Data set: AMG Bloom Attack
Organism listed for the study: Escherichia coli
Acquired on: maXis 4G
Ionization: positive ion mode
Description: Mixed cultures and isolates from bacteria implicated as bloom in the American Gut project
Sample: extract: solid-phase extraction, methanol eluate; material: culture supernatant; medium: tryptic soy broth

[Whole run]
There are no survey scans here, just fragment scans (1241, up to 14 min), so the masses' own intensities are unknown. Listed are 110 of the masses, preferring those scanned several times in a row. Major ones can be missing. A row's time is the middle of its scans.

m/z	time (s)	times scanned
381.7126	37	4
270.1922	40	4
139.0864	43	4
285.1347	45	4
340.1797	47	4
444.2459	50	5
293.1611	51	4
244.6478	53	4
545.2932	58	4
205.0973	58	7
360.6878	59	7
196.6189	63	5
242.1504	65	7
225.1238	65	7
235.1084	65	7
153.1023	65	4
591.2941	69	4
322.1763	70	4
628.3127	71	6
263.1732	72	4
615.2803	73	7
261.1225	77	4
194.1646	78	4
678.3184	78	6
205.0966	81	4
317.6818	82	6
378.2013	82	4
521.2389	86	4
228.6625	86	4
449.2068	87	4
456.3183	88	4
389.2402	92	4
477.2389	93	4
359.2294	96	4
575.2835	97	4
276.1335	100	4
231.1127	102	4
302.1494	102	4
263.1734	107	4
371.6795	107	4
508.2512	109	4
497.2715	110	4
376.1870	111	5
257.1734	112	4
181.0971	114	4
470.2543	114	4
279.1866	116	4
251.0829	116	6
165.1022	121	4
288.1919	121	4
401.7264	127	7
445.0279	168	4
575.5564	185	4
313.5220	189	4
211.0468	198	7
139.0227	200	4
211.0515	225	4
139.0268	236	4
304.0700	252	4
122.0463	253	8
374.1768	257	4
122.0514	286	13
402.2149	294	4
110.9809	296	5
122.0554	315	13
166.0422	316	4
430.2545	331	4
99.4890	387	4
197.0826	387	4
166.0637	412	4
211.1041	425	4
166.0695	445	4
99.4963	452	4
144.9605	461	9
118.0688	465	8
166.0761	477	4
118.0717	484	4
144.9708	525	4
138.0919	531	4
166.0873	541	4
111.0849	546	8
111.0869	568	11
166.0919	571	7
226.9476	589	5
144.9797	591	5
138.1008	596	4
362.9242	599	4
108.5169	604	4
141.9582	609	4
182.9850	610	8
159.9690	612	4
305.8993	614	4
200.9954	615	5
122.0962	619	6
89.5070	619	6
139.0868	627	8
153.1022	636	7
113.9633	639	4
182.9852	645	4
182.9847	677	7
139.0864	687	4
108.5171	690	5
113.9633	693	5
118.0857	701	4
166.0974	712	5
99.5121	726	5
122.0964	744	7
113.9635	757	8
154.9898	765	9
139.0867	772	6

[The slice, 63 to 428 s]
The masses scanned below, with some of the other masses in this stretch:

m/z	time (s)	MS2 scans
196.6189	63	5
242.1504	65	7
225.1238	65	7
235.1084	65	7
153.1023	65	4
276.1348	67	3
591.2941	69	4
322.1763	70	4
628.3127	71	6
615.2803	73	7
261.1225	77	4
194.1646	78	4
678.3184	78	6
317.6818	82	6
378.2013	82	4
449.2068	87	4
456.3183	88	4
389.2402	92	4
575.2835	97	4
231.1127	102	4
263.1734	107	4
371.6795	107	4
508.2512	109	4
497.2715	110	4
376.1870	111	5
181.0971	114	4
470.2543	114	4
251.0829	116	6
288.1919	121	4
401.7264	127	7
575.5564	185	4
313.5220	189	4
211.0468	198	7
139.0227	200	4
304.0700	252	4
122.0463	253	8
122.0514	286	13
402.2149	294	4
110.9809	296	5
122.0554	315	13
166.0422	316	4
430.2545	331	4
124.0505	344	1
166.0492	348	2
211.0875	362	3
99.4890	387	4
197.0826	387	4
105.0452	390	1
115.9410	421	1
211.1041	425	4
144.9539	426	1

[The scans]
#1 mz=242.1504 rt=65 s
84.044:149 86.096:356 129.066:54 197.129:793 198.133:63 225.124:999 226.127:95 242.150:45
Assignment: Tentatively CC(C)CC1NC(=O)C(CCC(N)=O)NC1=O or a related isomer (C11H19N3O3, [M+H]+). Likely class: Carboxylic acids and derivatives.
Fragment ions: 84.044 C4H6NO+; 86.096 C5H12N+; 129.066 C5H9N2O2+; 197.129 C10H17N2O2+ (loss of CH3NO); 225.124 C11H17N2O3+ (loss of NH3); 242.150 precursor

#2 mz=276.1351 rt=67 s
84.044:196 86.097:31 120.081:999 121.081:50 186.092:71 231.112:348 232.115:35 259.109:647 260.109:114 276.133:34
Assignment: Ion formula C14H18N3O3+; adduct and structure open. Likely class: Carboxylic acids and derivatives.
Fragment ions: 84.044 C4H6NO+; 120.081 C8H10N+; 186.092 C12H12NO+ (loss of C2H6N2O2); 231.112 C13H15N2O2+ (loss of CH3NO); 259.109 C14H15N2O3+ (loss of NH3); 276.133 precursor

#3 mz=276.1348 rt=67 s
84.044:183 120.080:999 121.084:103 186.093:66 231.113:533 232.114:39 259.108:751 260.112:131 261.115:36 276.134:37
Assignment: Ion formula C14H18N3O3+; adduct and structure open.
Fragment ions: 84.044 C4H6NO+; 120.080 C8H10N+; 186.093 C12H12NO+ (loss of C2H6N2O2); 231.113 C13H15N2O2+ (loss of CH3NO); 259.108 C14H15N2O3+ (loss of NH3); 276.134 precursor

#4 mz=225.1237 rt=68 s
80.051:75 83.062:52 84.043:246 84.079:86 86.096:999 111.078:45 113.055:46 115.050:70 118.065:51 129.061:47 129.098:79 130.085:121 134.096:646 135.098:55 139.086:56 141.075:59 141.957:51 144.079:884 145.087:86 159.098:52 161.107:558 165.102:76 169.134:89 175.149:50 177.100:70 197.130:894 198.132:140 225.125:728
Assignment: Comes out with scan 1, and together they fit one molecule, C11H19N3O3, as [M+H]+ there and [M+H-NH3]+ here. So this ion is probably C11H17N2O3+.
Fragment ions: 80.051 C5H6N+; 84.043 C4H6NO+; 86.096 C5H12N+; 115.050 C4H7N2O2+; 118.065 C8H8N+; 130.085 C6H12NO2+ (loss of C5H5NO); 134.096 C9H12N+ (loss of C2H5NO3); 139.086 C7H11N2O+ (loss of C4H6O2); 144.079 C10H10N+; 145.087 C7H13O3+ (loss of C4H4N2); 161.107 C10H13N2+ (loss of CH2O2 + H2O); 165.102 C9H13N2O+ (loss of C2H4O2); 169.134 C9H17N2O+ (loss of C2O2); 177.100 C10H13N2O+ (loss of CH4O2); 197.130 C10H17N2O2+ (loss of CO); 225.125 precursor
Candidates for C11H18N2O4 [M+H-H2O]+, with the chance of each: Pyroglutamylleucine, CC(C)CC(NC(=O)C1CCC(=O)N1)C(=O)O: 17%; CC(C)CC1NC(=O)C(CCC(=O)O)NC1=O: 6%; 3-(5-butan-2-yl-3,6-dioxopiperazin-2-yl)propanoic acid, CCC(C)C1NC(=O)C(CCC(=O)O)NC1=O: 4%; none of these: 73%

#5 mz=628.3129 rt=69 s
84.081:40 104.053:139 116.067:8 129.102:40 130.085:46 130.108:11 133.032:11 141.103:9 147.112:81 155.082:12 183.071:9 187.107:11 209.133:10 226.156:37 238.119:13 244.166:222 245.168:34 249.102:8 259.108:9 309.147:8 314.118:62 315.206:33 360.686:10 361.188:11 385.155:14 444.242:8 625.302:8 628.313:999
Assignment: C27H46N7O8S+; most likely C27H45N7O8S as [M+H]+. No structure assigned. Likely class: Polypeptides.
Fragment ions: 84.081 C5H10N+; 104.053 C4H10NS+; 129.102 C6H13N2O+; 133.032 C5H9O2S+; 141.103 C7H13N2O+; 147.112 C6H15N2O2+; 155.082 C7H11N2O2+; 187.107 C8H15N2O3+; 226.156 C11H20N3O2+; 244.166 C11H22N3O3+; 315.206 C19H27N2O2+; 385.155 C16H25N4O5S+; 628.313 precursor
Candidates for C27H45N7O8S [M+H]+, with the chance of each: CSCCC(NC(=O)C(C)NC(=O)C1CCC(=O)N1)C(=O)NC(C)C(=O)N1CCCC1C(=O)NC(CCCCN)C(=O)O (in silico): 20%; none of these: 80%

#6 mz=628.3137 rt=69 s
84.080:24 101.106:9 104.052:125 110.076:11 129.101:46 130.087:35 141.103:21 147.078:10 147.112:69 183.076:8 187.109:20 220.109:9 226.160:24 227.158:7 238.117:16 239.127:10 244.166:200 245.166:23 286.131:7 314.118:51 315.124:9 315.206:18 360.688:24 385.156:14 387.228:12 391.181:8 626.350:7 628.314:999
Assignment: C27H46N7O8S+; most likely C27H45N7O8S as [M+H]+. No structure assigned. Likely class: Polypeptides.
Fragment ions: 84.080 C5H10N+; 101.106 C5H13N2+; 104.052 C4H10NS+; 129.101 C6H13N2O+; 130.087 C6H12NO2+; 141.103 C7H13N2O+; 147.112 C6H15N2O2+; 183.076 C8H11N2O3+; 187.109 C8H15N2O3+; 244.166 C11H22N3O3+; 628.314 precursor
Candidates for C27H45N7O8S [M+H]+, with the chance of each: CSCCC(NC(=O)C(C)NC(=O)C1CCC(=O)N1)C(=O)NC(C)C(=O)N1CCCC1C(=O)NC(CCCCN)C(=O)O (in silico): 20%; none of these: 80%

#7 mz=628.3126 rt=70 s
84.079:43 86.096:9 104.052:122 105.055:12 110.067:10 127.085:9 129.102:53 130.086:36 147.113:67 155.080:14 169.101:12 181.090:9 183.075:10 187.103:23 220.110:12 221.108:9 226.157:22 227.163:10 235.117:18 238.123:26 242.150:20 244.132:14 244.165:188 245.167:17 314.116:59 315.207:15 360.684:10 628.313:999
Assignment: C27H46N7O8S+; most likely C27H45N7O8S as [M+H]+. No structure assigned. Likely class: Polypeptides.
Fragment ions: 84.079 C5H10N+; 86.096 C5H12N+; 104.052 C4H10NS+; 129.102 C6H13N2O+; 130.086 C6H12NO2+; 147.113 C6H15N2O2+; 169.101 C13H13+; 181.090 C7H17O3S+; 183.075 C8H11N2O3+; 226.157 C16H20N+; 227.163 C13H23O3+; 242.150 C11H20N3O3+; 244.165 C11H22N3O3+; 628.313 precursor
Candidates for C27H45N7O8S [M+H]+, with the chance of each: CSCCC(NC(=O)C(C)NC(=O)C1CCC(=O)N1)C(=O)NC(C)C(=O)N1CCCC1C(=O)NC(CCCCN)C(=O)O (in silico): 20%; none of these: 80%

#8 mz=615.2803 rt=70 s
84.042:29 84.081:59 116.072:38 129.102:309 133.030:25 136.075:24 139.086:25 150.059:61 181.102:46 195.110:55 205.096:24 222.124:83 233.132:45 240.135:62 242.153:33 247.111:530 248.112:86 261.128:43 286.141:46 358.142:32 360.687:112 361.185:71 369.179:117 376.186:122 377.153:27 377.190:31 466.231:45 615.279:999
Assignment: C26H43N6O9S+; most likely C26H42N6O9S as [M+H]+. No structure assigned.
Fragment ions: 84.081 C5H10N+; 129.102 C6H13N2O+; 136.075 C8H10NO+; 139.086 C7H11N2O+; 150.059 C5H12NO2S+; 205.096 C11H13N2O2+; 222.124 C11H16N3O2+; 242.153 C16H20NO+; 615.279 precursor
Candidates for C26H42N6O9S [M+H]+, with the chance of each: CSCCC(NC(=O)C1CCCN1C(=O)C(CCC(=O)O)NC(=O)C(CCCCN)NC(=O)C1CCC(=O)N1)C(=O)O (in silico): 16%; none of these: 84%

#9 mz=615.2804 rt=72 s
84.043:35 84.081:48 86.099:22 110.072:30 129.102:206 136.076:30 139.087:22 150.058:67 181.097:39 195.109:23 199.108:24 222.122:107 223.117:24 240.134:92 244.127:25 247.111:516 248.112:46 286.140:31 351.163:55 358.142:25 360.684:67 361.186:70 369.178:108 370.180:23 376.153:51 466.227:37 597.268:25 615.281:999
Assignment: C26H43N6O9S+; most likely C26H42N6O9S as [M+H]+. No structure assigned.
Fragment ions: 84.043 C4H6NO+; 84.081 C5H10N+; 110.072 C5H8N3+; 129.102 C6H13N2O+; 136.076 C8H10NO+; 139.087 C7H11N2O+; 150.058 C5H12NO2S+; 181.097 C9H13N2O2+; 195.109 C5H15N4O4+; 199.108 C9H15N2O3+; 222.122 C11H16N3O2+; 240.134 C11H18N3O3+; 597.268 C26H41N6O8S+ (loss of H2O); 615.281 precursor
Candidates for C26H42N6O9S [M+H]+, with the chance of each: CSCCC(NC(=O)C1CCCN1C(=O)C(CCC(=O)O)NC(=O)C(CCCCN)NC(=O)C1CCC(=O)N1)C(=O)O (in silico): 23%; none of these: 77%

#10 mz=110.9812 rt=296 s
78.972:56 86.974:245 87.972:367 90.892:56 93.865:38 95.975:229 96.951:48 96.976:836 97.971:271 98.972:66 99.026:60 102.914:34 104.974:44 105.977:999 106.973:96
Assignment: Likely inorganic or metal-containing ion.

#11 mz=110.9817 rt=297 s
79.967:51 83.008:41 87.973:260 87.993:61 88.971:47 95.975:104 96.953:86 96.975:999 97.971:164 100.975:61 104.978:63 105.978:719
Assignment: Likely inorganic or metal-containing ion.

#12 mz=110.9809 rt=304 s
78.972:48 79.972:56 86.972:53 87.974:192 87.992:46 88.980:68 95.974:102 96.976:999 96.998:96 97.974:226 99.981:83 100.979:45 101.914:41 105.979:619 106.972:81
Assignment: Likely inorganic or metal-containing ion.

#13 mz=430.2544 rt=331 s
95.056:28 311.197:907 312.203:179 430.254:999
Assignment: Candidate ion formulas, none certain: C20H36N3O7+ 0.08.

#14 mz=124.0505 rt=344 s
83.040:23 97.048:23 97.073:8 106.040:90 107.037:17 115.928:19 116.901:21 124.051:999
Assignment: C5H6N3O+; most likely C5H5N3O as [M+H]+. No structure assigned.

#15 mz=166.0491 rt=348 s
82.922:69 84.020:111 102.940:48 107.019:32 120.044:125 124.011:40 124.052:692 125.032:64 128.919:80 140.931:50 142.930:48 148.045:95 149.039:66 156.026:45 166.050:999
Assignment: Tentative composition C8H8NO3+.
Fragment ions: 120.044 C7H6NO+ (loss of CH2O2); 166.050 precursor

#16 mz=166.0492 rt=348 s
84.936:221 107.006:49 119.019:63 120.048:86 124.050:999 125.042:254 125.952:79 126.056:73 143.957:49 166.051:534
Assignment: Ion formula C8H8NO3+; adduct and structure open. This scan alone may not settle the call. Some main peaks are unassigned, so the spectrum may be mixed.

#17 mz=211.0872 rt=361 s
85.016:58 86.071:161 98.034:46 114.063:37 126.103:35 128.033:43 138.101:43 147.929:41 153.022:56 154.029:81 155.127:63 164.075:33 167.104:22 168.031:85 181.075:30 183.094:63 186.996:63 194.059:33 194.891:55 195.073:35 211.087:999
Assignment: Candidate ion formulas, none certain: C13H11N2O+ 0.86. The first would be C13H10N2O as [M+H]+. Assuming C13H11N2O+: peaks explained: 194.059 C13H8NO+, 181.075 C12H9N2+. Precursor loses NH3 to 194.059, CH2O to 181.075.

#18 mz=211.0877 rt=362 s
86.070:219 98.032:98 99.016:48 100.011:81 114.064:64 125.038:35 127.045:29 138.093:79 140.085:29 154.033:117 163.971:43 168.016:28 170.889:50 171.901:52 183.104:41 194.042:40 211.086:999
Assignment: By mass alone: 114.064 C4H8N3O+.

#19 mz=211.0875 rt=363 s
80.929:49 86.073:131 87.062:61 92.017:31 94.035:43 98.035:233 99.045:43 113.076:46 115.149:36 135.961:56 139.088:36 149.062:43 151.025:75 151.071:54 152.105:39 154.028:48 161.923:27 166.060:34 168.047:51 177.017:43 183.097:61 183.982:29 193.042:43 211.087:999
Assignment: Unassigned.

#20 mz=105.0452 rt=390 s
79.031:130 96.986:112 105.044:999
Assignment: Ion formula C6H5N2+; adduct and structure open. This scan alone may not settle the call.

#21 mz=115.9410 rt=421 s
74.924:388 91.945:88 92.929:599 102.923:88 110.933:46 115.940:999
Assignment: Likely inorganic or metal-containing ion.

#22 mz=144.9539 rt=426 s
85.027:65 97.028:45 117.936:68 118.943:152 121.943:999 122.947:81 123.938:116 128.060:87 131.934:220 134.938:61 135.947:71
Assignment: Likely inorganic or metal-containing ion. This scan alone may not settle the call.

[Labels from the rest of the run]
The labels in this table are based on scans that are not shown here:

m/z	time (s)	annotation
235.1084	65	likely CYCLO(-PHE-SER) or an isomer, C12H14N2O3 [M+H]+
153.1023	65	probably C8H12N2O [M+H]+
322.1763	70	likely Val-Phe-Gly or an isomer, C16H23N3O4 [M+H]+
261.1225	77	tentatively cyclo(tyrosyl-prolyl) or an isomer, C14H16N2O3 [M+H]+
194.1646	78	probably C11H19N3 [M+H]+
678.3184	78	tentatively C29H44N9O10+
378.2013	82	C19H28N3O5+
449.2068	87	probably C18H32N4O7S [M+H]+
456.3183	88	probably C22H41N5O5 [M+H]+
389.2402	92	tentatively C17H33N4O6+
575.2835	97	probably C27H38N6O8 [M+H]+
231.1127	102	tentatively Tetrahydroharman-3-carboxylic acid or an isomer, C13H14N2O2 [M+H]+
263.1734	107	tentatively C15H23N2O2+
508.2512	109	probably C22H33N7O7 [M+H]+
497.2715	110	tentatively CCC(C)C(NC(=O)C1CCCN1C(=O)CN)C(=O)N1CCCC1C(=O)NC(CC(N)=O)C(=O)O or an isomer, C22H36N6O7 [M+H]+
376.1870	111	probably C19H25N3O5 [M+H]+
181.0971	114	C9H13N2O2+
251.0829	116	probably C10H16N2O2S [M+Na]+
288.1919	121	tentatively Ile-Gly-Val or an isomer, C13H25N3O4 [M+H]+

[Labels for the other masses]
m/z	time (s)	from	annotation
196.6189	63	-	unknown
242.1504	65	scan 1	tentatively CC(C)CC1NC(=O)C(CCC(N)=O)NC1=O or an isomer, C11H19N3O3 [M+H]+
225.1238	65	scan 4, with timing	probably [M+H-NH3]+ of the molecule that gives 242.1504 (tentatively CC(C)CC1NC(=O)C(CCC(N)=O)NC1=O or an isomer)
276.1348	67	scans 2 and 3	C14H18N3O3+
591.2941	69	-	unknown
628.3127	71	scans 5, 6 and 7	probably C27H45N7O8S [M+H]+
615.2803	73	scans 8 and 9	probably C26H42N6O9S [M+H]+
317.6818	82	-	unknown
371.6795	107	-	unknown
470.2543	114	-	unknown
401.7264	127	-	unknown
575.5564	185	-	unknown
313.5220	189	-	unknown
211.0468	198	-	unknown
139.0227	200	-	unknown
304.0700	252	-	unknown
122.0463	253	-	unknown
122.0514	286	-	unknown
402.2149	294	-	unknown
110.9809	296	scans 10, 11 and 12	probably an inorganic or metal-containing ion
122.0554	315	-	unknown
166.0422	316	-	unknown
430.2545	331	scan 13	unknown
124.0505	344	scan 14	probably C5H5N3O [M+H]+
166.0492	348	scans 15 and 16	tentatively C8H8NO3+
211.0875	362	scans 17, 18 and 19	unknown
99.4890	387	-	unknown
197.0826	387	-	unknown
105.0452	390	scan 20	probably C6H5N2+
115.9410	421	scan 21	probably an inorganic or metal-containing ion
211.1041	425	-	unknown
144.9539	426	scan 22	probably an inorganic or metal-containing ion

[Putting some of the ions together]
- At 65 s, 2 masses probably come from one molecule, tentatively CC(C)CC1NC(=O)C(CCC(N)=O)NC1=O or an isomer (C11H19N3O3): 242.1504 [M+H]+ and 225.1238 [M+H-NH3]+.